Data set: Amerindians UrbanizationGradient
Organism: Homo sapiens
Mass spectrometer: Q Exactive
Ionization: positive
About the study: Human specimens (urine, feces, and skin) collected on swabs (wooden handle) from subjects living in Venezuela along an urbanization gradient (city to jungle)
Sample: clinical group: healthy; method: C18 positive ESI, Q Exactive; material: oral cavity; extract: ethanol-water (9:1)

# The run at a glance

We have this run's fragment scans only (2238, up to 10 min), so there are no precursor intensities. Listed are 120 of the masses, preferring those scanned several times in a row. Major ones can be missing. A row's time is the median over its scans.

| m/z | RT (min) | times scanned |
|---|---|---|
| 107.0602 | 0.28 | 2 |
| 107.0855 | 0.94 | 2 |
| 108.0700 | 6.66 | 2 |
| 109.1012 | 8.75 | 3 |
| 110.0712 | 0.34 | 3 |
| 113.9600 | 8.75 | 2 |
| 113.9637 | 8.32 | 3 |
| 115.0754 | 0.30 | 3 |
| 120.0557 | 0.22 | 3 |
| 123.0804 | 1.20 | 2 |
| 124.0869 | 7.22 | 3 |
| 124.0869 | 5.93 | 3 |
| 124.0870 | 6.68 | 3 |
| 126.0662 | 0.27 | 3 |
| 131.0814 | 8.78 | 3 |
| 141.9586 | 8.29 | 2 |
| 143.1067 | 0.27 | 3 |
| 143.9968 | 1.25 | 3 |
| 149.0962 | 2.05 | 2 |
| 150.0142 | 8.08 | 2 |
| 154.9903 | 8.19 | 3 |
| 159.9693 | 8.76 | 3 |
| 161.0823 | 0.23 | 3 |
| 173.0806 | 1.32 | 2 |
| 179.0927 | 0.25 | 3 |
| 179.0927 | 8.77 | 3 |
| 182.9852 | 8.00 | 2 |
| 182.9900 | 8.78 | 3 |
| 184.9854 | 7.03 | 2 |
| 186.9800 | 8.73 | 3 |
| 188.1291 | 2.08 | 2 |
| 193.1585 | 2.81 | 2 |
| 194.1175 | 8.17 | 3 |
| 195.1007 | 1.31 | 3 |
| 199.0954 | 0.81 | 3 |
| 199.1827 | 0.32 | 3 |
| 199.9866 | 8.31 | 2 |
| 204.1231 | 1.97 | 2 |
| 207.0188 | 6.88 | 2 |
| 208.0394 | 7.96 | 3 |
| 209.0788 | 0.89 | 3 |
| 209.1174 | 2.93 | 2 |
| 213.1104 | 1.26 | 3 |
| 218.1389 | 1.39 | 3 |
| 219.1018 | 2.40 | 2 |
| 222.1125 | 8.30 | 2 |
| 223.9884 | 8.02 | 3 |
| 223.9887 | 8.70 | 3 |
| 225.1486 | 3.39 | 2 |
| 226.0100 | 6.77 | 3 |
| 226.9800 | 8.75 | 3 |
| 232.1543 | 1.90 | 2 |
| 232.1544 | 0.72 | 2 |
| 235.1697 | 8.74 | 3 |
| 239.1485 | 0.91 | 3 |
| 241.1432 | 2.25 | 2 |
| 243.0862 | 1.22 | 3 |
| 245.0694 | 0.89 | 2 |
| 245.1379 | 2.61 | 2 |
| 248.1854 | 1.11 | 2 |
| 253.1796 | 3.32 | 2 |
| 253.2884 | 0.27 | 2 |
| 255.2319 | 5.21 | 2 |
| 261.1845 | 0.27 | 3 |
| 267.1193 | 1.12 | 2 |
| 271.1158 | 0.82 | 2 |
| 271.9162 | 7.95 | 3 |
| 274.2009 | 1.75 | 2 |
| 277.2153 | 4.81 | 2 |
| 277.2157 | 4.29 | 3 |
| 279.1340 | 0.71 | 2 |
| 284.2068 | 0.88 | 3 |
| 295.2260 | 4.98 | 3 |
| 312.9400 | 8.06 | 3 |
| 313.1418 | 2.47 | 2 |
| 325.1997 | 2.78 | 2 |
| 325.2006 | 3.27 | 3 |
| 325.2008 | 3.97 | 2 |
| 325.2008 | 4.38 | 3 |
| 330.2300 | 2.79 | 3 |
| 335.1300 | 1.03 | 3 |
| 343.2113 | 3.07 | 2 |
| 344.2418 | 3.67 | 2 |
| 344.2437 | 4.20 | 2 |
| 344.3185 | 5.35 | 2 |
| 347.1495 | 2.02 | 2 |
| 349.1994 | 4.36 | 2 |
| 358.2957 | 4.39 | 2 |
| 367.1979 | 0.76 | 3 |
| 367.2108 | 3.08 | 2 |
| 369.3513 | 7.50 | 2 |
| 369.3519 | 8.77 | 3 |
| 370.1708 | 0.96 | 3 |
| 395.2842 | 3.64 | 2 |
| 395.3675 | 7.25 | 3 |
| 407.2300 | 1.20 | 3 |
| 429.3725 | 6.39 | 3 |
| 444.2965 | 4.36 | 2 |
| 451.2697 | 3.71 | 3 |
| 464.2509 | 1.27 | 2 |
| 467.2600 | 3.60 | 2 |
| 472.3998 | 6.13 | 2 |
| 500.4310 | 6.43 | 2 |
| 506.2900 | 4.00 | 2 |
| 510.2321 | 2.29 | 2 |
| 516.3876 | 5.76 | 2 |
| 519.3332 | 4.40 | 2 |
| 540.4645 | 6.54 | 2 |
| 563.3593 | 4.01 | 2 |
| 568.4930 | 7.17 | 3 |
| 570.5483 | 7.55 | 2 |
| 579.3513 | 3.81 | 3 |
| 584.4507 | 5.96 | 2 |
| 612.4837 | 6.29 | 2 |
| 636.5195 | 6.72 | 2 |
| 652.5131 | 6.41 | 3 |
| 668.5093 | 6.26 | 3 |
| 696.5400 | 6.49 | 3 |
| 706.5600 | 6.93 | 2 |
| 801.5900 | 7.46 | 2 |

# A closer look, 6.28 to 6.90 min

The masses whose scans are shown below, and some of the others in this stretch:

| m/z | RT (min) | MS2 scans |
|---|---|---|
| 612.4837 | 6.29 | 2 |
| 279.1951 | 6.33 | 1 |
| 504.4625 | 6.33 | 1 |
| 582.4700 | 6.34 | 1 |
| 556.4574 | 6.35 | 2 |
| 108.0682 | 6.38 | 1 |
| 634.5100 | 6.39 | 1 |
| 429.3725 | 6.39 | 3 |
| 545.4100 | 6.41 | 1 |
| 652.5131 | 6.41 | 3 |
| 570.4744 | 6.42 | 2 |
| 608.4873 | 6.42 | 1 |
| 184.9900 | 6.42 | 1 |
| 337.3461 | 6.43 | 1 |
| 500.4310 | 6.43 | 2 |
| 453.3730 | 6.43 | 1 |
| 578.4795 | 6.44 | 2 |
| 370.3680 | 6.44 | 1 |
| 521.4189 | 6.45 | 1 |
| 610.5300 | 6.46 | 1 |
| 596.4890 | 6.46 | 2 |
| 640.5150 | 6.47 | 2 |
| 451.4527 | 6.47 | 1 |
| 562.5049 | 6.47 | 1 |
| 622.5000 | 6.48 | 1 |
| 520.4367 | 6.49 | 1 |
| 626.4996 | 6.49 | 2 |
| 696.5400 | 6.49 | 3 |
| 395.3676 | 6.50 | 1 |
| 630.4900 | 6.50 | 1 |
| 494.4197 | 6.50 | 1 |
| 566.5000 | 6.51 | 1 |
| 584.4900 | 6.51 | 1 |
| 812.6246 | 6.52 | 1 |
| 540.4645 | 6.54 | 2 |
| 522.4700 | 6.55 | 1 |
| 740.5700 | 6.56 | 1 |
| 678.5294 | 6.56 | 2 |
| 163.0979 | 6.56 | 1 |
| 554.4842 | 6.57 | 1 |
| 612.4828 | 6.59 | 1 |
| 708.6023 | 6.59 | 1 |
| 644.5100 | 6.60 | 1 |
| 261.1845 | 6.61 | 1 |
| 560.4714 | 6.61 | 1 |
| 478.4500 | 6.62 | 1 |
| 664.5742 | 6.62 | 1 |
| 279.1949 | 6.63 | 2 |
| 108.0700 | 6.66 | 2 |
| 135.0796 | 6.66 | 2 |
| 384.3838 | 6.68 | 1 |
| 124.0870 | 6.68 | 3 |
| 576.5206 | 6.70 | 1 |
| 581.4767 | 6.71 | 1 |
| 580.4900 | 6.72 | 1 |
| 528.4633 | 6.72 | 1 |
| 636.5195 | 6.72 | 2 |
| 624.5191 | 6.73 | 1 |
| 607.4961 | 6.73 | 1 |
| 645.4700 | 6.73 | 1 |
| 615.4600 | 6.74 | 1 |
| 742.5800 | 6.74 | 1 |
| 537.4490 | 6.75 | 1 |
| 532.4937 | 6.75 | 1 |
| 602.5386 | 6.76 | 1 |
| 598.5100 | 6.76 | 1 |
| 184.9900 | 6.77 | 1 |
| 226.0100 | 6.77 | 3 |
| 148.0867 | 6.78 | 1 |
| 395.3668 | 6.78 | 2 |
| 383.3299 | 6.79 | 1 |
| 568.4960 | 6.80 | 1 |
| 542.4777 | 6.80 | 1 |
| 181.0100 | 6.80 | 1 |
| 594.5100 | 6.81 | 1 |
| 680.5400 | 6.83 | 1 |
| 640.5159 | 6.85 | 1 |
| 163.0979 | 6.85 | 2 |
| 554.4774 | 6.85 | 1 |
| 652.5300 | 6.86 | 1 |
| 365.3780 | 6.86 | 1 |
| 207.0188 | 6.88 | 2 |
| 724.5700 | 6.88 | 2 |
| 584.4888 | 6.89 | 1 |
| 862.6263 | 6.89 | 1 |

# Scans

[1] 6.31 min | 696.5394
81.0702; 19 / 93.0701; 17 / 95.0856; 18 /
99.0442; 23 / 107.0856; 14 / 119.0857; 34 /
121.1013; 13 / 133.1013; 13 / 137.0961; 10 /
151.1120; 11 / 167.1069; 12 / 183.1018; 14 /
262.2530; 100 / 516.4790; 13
C40H74NO8+; most likely C40H73NO8 as [M+H]+. No structure assigned. (p = 0.82). Likely class: Sphingolipids.
Peak formulas, by exact mass:
- 516.4790 C34H62NO2+
- 262.2530 C18H32N+
- 183.1018 C10H15O3+
- 167.1069 C10H15O2+
- 151.1120 C10H15O+
- 137.0961 C9H13O+
- 119.0857 C9H11+
- 107.0856 C8H11+
- 99.0442 C5H7O2+
- 95.0856 C7H11+
- 93.0701 C7H9+
- 81.0702 C6H9+

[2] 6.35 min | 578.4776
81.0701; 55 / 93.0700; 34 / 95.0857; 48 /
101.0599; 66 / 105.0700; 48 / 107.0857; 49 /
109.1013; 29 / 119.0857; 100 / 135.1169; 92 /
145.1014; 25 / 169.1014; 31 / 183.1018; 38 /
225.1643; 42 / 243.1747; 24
Best ion formula, uncertain: C35H64NO5+. This ion alone may not settle the call. (p = 0.69).
Peak formulas, by exact mass:
- 243.1747 C17H23O+
- 225.1643 C17H21+
- 183.1018 C10H15O3+
- 169.1014 C13H13+
- 145.1014 C11H13+
- 119.0857 C9H11+
- 109.1013 C8H13+
- 107.0857 C8H11+
- 105.0700 C8H9+
- 101.0599 C5H9O2+
- 95.0857 C7H11+
- 93.0700 C7H9+
- 81.0701 C6H9+

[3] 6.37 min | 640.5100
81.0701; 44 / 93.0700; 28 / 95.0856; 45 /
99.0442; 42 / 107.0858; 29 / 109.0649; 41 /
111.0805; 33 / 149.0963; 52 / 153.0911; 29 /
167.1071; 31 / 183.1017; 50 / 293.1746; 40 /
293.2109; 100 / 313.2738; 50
By mass alone: 149.0963 C10H13O+, 109.0649 C7H9O+, 107.0858 C8H11+, 99.0442 C5H7O2+, 95.0856 C7H11+, 93.0700 C7H9+, 81.0701 C6H9+. No confident formula. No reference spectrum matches.

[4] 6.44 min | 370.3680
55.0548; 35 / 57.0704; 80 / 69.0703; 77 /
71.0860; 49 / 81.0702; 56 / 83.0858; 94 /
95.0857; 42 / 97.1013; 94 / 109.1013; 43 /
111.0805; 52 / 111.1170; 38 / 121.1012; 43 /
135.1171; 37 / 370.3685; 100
The ion is C23H48NO2+. (p = 0.96). Likely class: Fatty Acyls.
Peak formulas, by exact mass:
- 370.3685 C23H48NO2+ (precursor)
- 111.1170 C8H15+
- 111.0805 C7H11O+
- 109.1013 C8H13+
- 97.1013 C7H13+
- 95.0857 C7H11+
- 83.0858 C6H11+
- 81.0702 C6H9+
- 71.0860 C5H11+
- 69.0703 C5H9+
- 57.0704 C4H9+
- 55.0548 C4H7+

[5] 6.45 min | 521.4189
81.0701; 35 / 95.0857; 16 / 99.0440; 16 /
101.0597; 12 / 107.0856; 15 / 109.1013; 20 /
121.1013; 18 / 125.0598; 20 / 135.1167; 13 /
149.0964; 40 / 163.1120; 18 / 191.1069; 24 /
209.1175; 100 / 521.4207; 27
Candidate ion formulas, none certain: C32H57O5+ 0.87. If C32H57O5+: assigned ions: 209.1175 C12H17O3+, 191.1069 C12H15O2+, 163.1120 C11H15O+, 149.0964 C10H13O+, 125.0598 C7H9O2+, 109.1013 C8H13+, 107.0856 C8H11+, 101.0597 C5H9O2+, 99.0440 C5H7O2+, 95.0857 C7H11+, 81.0701 C6H9+. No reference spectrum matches.

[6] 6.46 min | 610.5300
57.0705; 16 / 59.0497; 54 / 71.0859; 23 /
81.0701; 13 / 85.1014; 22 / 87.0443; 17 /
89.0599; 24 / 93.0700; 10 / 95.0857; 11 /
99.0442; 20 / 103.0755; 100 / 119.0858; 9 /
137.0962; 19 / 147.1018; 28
By mass alone: 147.1018 C7H15O3+, 137.0962 C9H13O+, 119.0858 C9H11+, 103.0755 C5H11O2+, 99.0442 C5H7O2+, 95.0857 C7H11+, 93.0700 C7H9+, 89.0599 C4H9O2+, 87.0443 C4H7O2+, 85.1014 C6H13+, 81.0701 C6H9+, 71.0859 C5H11+, 59.0497 C3H7O+, 57.0705 C4H9+. Candidate ion formulas, none certain: C39H68N3O2+ 0.11; C37H73NO3P+ 0.09. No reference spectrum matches.

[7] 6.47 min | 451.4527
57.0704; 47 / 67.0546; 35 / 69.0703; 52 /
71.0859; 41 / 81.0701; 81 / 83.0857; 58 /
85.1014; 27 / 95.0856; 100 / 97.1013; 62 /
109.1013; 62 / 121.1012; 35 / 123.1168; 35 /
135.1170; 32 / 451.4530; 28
Candidate ion formulas, none certain: C30H59O2+ 0.87. If C30H59O2+: assigned ions: 123.1168 C9H15+, 109.1013 C8H13+, 97.1013 C7H13+, 95.0856 C7H11+, 85.1014 C6H13+, 83.0857 C6H11+, 81.0701 C6H9+, 71.0859 C5H11+, 69.0703 C5H9+, 67.0546 C5H7+, 57.0704 C4H9+. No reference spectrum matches.

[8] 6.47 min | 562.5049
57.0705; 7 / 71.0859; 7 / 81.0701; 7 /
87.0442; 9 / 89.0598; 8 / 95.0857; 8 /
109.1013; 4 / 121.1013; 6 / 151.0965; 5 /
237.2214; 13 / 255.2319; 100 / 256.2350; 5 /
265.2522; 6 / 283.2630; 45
Best ion formula, uncertain: C32H68NO6+. (p = 0.59).
Peak formulas, by exact mass:
- 283.2630 C18H35O2+
- 265.2522 C18H33O+
- 255.2319 C16H31O2+
- 237.2214 C16H29O+
- 151.0965 C6H15O4+
- 109.1013 C8H13+
- 95.0857 C7H11+
- 87.0442 C4H7O2+
- 81.0701 C6H9+
- 71.0859 C5H11+
- 57.0705 C4H9+

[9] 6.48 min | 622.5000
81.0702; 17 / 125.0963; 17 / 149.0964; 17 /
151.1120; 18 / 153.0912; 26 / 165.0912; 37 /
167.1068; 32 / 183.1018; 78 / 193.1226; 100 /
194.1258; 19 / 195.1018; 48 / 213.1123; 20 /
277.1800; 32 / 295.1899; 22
By mass alone: 151.1120 C10H15O+, 149.0964 C10H13O+, 81.0702 C6H9+. No confident formula. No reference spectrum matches.

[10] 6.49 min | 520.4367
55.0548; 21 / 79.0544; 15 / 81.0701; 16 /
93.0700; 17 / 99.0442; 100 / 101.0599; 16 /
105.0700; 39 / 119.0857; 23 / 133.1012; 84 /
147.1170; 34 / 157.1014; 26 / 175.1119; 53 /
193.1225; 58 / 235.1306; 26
Candidate ion formulas, none certain: C32H58NO4+ 0.79. If C32H58NO4+: peaks explained: 193.1225 C12H17O2+, 175.1119 C12H15O+, 157.1014 C12H13+, 119.0857 C9H11+, 105.0700 C8H9+, 101.0599 C5H9O2+, 99.0442 C5H7O2+, 93.0700 C7H9+, 81.0701 C6H9+, 79.0544 C6H7+, 55.0548 C4H7+. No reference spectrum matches. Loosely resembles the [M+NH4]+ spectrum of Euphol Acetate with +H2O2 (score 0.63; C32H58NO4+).

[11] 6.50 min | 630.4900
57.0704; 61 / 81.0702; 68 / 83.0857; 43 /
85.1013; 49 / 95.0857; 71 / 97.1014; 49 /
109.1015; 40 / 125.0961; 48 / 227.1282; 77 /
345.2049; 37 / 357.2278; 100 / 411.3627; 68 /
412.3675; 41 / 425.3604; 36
By mass alone: 109.1015 C8H13+, 97.1014 C7H13+, 95.0857 C7H11+, 85.1013 C6H13+, 83.0857 C6H11+, 81.0702 C6H9+, 57.0704 C4H9+. No confident formula. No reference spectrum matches.

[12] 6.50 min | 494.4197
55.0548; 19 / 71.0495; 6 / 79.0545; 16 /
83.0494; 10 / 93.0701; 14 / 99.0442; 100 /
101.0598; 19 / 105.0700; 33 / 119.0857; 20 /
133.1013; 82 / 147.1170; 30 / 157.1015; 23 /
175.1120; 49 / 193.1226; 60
C30H56NO4+; most likely C30H52O4 as [M+NH4]+. No structure assigned. (p = 0.81).
Peak formulas, by exact mass:
- 193.1226 C12H17O2+
- 175.1120 C12H15O+
- 157.1015 C12H13+
- 119.0857 C9H11+
- 105.0700 C8H9+
- 101.0598 C5H9O2+
- 99.0442 C5H7O2+
- 93.0701 C7H9+
- 83.0494 C5H7O+
- 79.0545 C6H7+
- 71.0495 C4H7O+
- 55.0548 C4H7+

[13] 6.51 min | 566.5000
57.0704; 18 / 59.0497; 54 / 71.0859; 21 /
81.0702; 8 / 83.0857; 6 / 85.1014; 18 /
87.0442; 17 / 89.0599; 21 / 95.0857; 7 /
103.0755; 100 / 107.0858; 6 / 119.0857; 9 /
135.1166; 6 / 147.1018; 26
Best ion formula, uncertain: C31H68NO7+. (p = 0.57).
Possible structures for C31H64O7 [M+NH4]+ (probability):
- CCCCCCCCCCCCCCCCCCOCCOCCOCCOCCOCCOCCOC: 0.28
- none of these: 0.72
Peak formulas, by exact mass:
- 147.1018 C7H15O3+
- 119.0857 C9H11+
- 107.0858 C8H11+
- 103.0755 C5H11O2+
- 95.0857 C7H11+
- 87.0442 C4H7O2+
- 85.1014 C6H13+
- 83.0857 C6H11+
- 81.0702 C6H9+
- 71.0859 C5H11+
- 59.0497 C3H7O+
- 57.0704 C4H9+

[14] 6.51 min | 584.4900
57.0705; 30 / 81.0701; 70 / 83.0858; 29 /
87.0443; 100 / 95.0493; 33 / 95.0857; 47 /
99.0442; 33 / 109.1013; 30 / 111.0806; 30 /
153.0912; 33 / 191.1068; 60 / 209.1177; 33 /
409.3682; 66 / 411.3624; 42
Best ion formula, uncertain: C34H66NO6+. (p = 0.51).
Peak formulas, by exact mass:
- 409.3682 C26H49O3+
- 209.1177 C12H17O3+
- 191.1068 C12H15O2+
- 153.0912 C9H13O2+
- 111.0806 C7H11O+
- 109.1013 C8H13+
- 99.0442 C5H7O2+
- 95.0857 C7H11+
- 95.0493 C6H7O+
- 87.0443 C4H7O2+
- 83.0858 C6H11+
- 81.0701 C6H9+
- 57.0705 C4H9+

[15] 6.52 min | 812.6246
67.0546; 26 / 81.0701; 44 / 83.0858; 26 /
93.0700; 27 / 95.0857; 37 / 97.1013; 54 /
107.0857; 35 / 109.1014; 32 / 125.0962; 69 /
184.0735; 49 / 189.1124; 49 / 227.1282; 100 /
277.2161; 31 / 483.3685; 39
By mass alone: 109.1014 C8H13+, 107.0857 C8H11+, 97.1013 C7H13+, 95.0857 C7H11+, 93.0700 C7H9+, 83.0858 C6H11+, 81.0701 C6H9+, 67.0546 C5H7+. No confident formula. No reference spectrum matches.

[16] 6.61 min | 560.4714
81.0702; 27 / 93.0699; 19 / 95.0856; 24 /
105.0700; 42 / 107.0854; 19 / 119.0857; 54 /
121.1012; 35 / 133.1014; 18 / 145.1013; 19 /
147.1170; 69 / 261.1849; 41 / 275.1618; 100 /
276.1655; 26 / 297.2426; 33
By mass alone: 145.1013 C11H13+, 119.0857 C9H11+, 107.0854 C8H11+, 105.0700 C8H9+, 95.0856 C7H11+, 93.0699 C7H9+, 81.0702 C6H9+. No confident formula. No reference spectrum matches.

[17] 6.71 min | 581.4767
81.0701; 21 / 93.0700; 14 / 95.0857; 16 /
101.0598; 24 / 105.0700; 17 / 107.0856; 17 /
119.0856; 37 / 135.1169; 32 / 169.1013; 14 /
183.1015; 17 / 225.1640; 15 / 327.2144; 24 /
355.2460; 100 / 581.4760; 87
By mass alone: 169.1013 C13H13+, 119.0856 C9H11+, 107.0856 C8H11+, 105.0700 C8H9+, 101.0598 C5H9O2+, 95.0857 C7H11+, 93.0700 C7H9+, 81.0701 C6H9+. No confident formula. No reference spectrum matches.

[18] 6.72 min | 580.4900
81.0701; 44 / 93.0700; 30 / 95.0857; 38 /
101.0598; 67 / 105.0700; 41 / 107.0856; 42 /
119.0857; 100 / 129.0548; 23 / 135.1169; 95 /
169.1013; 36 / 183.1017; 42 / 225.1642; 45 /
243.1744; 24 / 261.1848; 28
Best ion formula, uncertain: C33H67NNaO5+. This ion alone may not settle the call. (p = 0.62).
Peak formulas, by exact mass:
- 261.1848 C17H25O2+
- 243.1744 C17H23O+
- 225.1642 C17H21+
- 183.1017 C10H15O3+
- 169.1013 C13H13+
- 129.0548 C6H9O3+
- 119.0857 C9H11+
- 107.0856 C8H11+
- 105.0700 C8H9+
- 101.0598 C5H9O2+
- 95.0857 C7H11+
- 93.0700 C7H9+
- 81.0701 C6H9+

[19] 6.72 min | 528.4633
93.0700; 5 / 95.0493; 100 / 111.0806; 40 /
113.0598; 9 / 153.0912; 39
Precursor ion composition C31H62NO5+; no structure assigned.
Peak formulas, by exact mass:
- 153.0912 C9H13O2+
- 113.0598 C6H9O2+
- 111.0806 C7H11O+
- 95.0493 C6H7O+
- 93.0700 C7H9+

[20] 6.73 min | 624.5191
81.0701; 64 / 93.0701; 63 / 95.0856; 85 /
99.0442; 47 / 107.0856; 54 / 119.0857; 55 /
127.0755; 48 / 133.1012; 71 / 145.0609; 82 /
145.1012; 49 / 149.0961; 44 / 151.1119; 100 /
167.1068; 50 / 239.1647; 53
Best ion formula, uncertain: C37H70NO6+. (p = 0.60).
Peak formulas, by exact mass:
- 239.1647 C14H23O3+
- 167.1068 C10H15O2+
- 151.1119 C10H15O+
- 149.0961 C10H13O+
- 145.1012 C11H13+
- 127.0755 C7H11O2+
- 119.0857 C9H11+
- 107.0856 C8H11+
- 99.0442 C5H7O2+
- 95.0856 C7H11+
- 93.0701 C7H9+
- 81.0701 C6H9+

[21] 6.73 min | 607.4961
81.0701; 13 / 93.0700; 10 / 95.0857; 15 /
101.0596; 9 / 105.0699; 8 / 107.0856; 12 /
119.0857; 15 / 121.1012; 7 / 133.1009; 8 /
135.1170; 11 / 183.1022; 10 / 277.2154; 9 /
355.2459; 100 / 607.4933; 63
Best ion formula, uncertain: C37H67O6+. A better scan would help confirm this.

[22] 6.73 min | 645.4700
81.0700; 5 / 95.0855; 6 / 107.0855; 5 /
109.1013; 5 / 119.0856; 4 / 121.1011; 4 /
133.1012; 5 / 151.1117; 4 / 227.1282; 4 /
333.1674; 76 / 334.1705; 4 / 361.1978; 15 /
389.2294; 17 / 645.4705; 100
C37H66NaO7+; most likely C37H66O7 as [M+Na]+. No structure assigned. A better scan would help confirm this. (p = 0.77).
Peak formulas, by exact mass:
- 645.4705 C37H66NaO7+ (precursor)
- 389.2294 C21H34NaO5+
- 361.1978 C19H30NaO5+
- 333.1674 C17H26NaO5+
- 227.1282 C12H19O4+
- 151.1117 C10H15O+
- 119.0856 C9H11+
- 109.1013 C8H13+
- 107.0855 C8H11+
- 95.0855 C7H11+
- 81.0700 C6H9+

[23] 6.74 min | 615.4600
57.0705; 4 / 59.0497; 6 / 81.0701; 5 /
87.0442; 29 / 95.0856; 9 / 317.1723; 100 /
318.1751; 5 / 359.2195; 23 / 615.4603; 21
Best ion formula, uncertain: C36H64NaO6+. This spectrum alone may not be enough to confirm it. (p = 0.52).
Peak formulas, by exact mass:
- 615.4603 C36H64NaO6+ (precursor)
- 359.2195 C20H32NaO4+
- 317.1723 C17H26NaO4+
- 95.0856 C7H11+
- 87.0442 C4H7O2+
- 81.0701 C6H9+
- 59.0497 C3H7O+
- 57.0705 C4H9+

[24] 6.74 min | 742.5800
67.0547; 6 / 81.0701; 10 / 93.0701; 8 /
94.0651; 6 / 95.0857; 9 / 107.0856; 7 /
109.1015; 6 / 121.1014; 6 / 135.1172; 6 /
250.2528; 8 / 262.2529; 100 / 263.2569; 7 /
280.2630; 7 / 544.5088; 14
Probably HexCer 36:2;O3, C42H79NO9, as [M+H]+. (p = 0.83).
Peak formulas, by exact mass:
- 544.5088 C36H66NO2+
- 280.2630 C18H34NO+
- 262.2529 C18H32N+
- 250.2528 C17H32N+
- 109.1015 C8H13+
- 107.0856 C8H11+
- 95.0857 C7H11+
- 94.0651 C6H8N+
- 93.0701 C7H9+
- 81.0701 C6H9+
- 67.0547 C5H7+

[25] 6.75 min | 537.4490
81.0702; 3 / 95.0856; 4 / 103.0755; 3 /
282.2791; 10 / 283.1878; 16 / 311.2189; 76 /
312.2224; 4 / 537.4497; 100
By mass alone: 95.0856 C7H11+. Candidate ion formulas, none certain: C31H62NaO5+ 0.09. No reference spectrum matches.

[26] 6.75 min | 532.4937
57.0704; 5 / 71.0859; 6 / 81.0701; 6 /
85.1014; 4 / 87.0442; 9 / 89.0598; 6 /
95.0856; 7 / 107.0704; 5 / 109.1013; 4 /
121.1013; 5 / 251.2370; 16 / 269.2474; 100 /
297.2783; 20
Best ion formula, uncertain: C31H66NO5+. This ion alone may not settle the call. (p = 0.71).
Peak formulas, by exact mass:
- 269.2474 C17H33O2+
- 251.2370 C17H31O+
- 109.1013 C8H13+
- 107.0704 C4H11O3+
- 95.0856 C7H11+
- 87.0442 C4H7O2+
- 85.1014 C6H13+
- 81.0701 C6H9+
- 71.0859 C5H11+
- 57.0704 C4H9+

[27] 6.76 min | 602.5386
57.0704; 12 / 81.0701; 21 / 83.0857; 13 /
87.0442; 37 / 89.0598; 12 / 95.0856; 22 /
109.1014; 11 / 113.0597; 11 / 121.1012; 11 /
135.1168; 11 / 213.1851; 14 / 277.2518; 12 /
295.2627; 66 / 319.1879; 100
By mass alone: 109.1014 C8H13+, 95.0856 C7H11+, 89.0598 C4H9O2+, 87.0442 C4H7O2+, 83.0857 C6H11+, 81.0701 C6H9+, 57.0704 C4H9+. No confident formula. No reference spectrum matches.

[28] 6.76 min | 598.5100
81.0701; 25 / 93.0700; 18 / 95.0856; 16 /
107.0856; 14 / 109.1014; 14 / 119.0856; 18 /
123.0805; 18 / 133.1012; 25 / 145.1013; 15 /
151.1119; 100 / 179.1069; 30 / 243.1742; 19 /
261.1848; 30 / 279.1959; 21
By mass alone: 151.1119 C10H15O+, 145.1013 C11H13+, 119.0856 C9H11+, 109.1014 C8H13+, 107.0856 C8H11+, 95.0856 C7H11+, 93.0700 C7H9+, 81.0701 C6H9+. No confident formula. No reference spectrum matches.

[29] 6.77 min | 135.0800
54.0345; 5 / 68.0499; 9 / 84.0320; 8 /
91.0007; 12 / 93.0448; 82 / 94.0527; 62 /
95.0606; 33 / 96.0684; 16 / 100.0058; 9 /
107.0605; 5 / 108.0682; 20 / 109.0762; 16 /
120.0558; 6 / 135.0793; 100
Best ion formula, uncertain: C9H11O+. May be an in-source fragment. Much of the strong signal is not assigned to this ion.

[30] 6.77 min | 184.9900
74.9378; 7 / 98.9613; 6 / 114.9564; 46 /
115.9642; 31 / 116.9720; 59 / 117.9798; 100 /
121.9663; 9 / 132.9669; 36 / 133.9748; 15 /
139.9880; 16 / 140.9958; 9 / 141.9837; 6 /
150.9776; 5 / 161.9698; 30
Reads as inorganic or metal-containing ion. (p = 0.80)

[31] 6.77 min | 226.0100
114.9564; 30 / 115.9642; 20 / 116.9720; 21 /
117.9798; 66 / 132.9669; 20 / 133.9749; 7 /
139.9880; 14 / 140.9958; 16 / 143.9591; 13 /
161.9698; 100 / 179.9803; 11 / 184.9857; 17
Reads as inorganic or metal-containing ion. (p = 0.80)

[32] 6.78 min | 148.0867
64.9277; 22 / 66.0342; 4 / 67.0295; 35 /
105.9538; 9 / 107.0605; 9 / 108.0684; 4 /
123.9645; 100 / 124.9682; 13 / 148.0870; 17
Best ion formula, uncertain: C8H10N3+. Much of the strong signal is not assigned to this ion.

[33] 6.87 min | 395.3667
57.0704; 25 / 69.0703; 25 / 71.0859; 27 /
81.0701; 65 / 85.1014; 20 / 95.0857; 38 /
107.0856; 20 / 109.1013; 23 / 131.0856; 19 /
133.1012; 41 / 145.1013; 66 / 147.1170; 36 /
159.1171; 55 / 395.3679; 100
C29H47+; most likely C29H50O2 as [M+H-2H2O]+. No structure assigned. (p = 0.86). Likely class: Steroids and steroid derivatives.
Peak formulas, by exact mass:
- 395.3679 C29H47+ (precursor)
- 159.1171 C12H15+
- 145.1013 C11H13+
- 131.0856 C10H11+
- 109.1013 C8H13+
- 107.0856 C8H11+
- 95.0857 C7H11+
- 85.1014 C6H13+
- 81.0701 C6H9+
- 71.0859 C5H11+
- 69.0703 C5H9+
- 57.0704 C4H9+

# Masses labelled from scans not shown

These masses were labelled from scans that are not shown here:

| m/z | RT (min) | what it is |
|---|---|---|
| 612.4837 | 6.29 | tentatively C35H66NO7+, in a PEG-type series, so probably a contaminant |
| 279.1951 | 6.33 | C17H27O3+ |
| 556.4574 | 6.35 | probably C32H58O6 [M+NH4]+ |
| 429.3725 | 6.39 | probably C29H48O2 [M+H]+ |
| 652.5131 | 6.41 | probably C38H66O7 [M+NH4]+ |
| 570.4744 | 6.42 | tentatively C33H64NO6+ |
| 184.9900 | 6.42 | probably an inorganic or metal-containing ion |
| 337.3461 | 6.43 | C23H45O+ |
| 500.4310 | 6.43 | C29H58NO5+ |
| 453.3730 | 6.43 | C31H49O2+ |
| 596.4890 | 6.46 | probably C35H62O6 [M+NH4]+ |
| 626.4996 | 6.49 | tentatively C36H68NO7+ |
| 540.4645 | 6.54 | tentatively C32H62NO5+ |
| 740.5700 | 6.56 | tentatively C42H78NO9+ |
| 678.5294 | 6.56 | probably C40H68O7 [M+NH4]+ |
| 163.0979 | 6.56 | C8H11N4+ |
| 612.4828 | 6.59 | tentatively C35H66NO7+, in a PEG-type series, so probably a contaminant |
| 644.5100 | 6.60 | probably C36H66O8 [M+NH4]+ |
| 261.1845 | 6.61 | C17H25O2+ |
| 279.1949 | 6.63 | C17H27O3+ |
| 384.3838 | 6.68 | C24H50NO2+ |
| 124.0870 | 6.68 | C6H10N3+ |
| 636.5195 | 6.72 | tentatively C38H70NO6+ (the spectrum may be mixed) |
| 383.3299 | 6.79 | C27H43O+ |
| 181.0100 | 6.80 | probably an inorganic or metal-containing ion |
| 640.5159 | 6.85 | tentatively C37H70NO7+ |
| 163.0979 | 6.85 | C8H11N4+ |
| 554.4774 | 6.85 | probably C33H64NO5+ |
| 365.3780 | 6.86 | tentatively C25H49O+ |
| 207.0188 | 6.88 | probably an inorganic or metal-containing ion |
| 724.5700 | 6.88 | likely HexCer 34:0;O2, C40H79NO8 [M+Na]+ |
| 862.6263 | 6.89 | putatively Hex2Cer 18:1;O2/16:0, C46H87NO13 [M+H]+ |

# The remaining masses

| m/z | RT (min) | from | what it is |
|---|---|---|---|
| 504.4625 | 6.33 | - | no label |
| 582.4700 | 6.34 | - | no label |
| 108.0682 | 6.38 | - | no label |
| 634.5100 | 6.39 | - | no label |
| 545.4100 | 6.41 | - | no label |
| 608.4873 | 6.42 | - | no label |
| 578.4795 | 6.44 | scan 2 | tentatively C35H64NO5+ |
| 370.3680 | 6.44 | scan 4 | C23H48NO2+ |
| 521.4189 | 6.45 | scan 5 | no label |
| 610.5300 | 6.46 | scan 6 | no label |
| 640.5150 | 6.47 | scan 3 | no label |
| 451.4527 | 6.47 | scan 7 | no label |
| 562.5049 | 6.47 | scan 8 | tentatively C32H68NO6+ |
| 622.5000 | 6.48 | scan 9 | no label |
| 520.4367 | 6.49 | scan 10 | no label |
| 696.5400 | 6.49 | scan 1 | probably C40H73NO8 [M+H]+ |
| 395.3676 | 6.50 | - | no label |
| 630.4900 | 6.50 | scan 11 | no label |
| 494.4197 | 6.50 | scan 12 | probably C30H52O4 [M+NH4]+ |
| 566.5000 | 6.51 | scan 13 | tentatively C31H68NO7+ |
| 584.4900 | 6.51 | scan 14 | tentatively C34H66NO6+ |
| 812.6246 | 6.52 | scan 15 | no label |
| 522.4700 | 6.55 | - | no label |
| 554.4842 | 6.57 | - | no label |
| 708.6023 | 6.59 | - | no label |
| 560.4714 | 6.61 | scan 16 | no label |
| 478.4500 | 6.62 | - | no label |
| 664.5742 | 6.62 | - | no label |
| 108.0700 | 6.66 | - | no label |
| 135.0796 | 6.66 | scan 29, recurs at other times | tentatively C9H11O+ (the spectrum may be mixed) (perhaps background, or a peak's tail) |
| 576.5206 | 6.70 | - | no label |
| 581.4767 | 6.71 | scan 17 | no label |
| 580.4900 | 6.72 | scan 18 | tentatively C33H67NNaO5+ |
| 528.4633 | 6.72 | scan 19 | C31H62NO5+ |
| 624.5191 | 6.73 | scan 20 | tentatively C37H70NO6+ |
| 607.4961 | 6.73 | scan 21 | tentatively C37H67O6+ |
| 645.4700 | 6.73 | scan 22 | probably C37H66O7 [M+Na]+ |
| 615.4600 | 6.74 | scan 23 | tentatively C36H64NaO6+ |
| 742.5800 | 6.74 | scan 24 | likely HexCer 36:2;O3, C42H79NO9 [M+H]+ |
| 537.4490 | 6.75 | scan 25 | no label |
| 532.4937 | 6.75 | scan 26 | tentatively C31H66NO5+ |
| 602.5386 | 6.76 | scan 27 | no label |
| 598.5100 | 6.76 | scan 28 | no label |
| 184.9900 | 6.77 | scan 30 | probably an inorganic or metal-containing ion |
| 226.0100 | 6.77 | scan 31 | probably an inorganic or metal-containing ion |
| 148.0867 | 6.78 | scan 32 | tentatively C8H10N3+ (the spectrum may be mixed) |
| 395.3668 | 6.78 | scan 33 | probably C29H50O2 [M+H-2H2O]+ |
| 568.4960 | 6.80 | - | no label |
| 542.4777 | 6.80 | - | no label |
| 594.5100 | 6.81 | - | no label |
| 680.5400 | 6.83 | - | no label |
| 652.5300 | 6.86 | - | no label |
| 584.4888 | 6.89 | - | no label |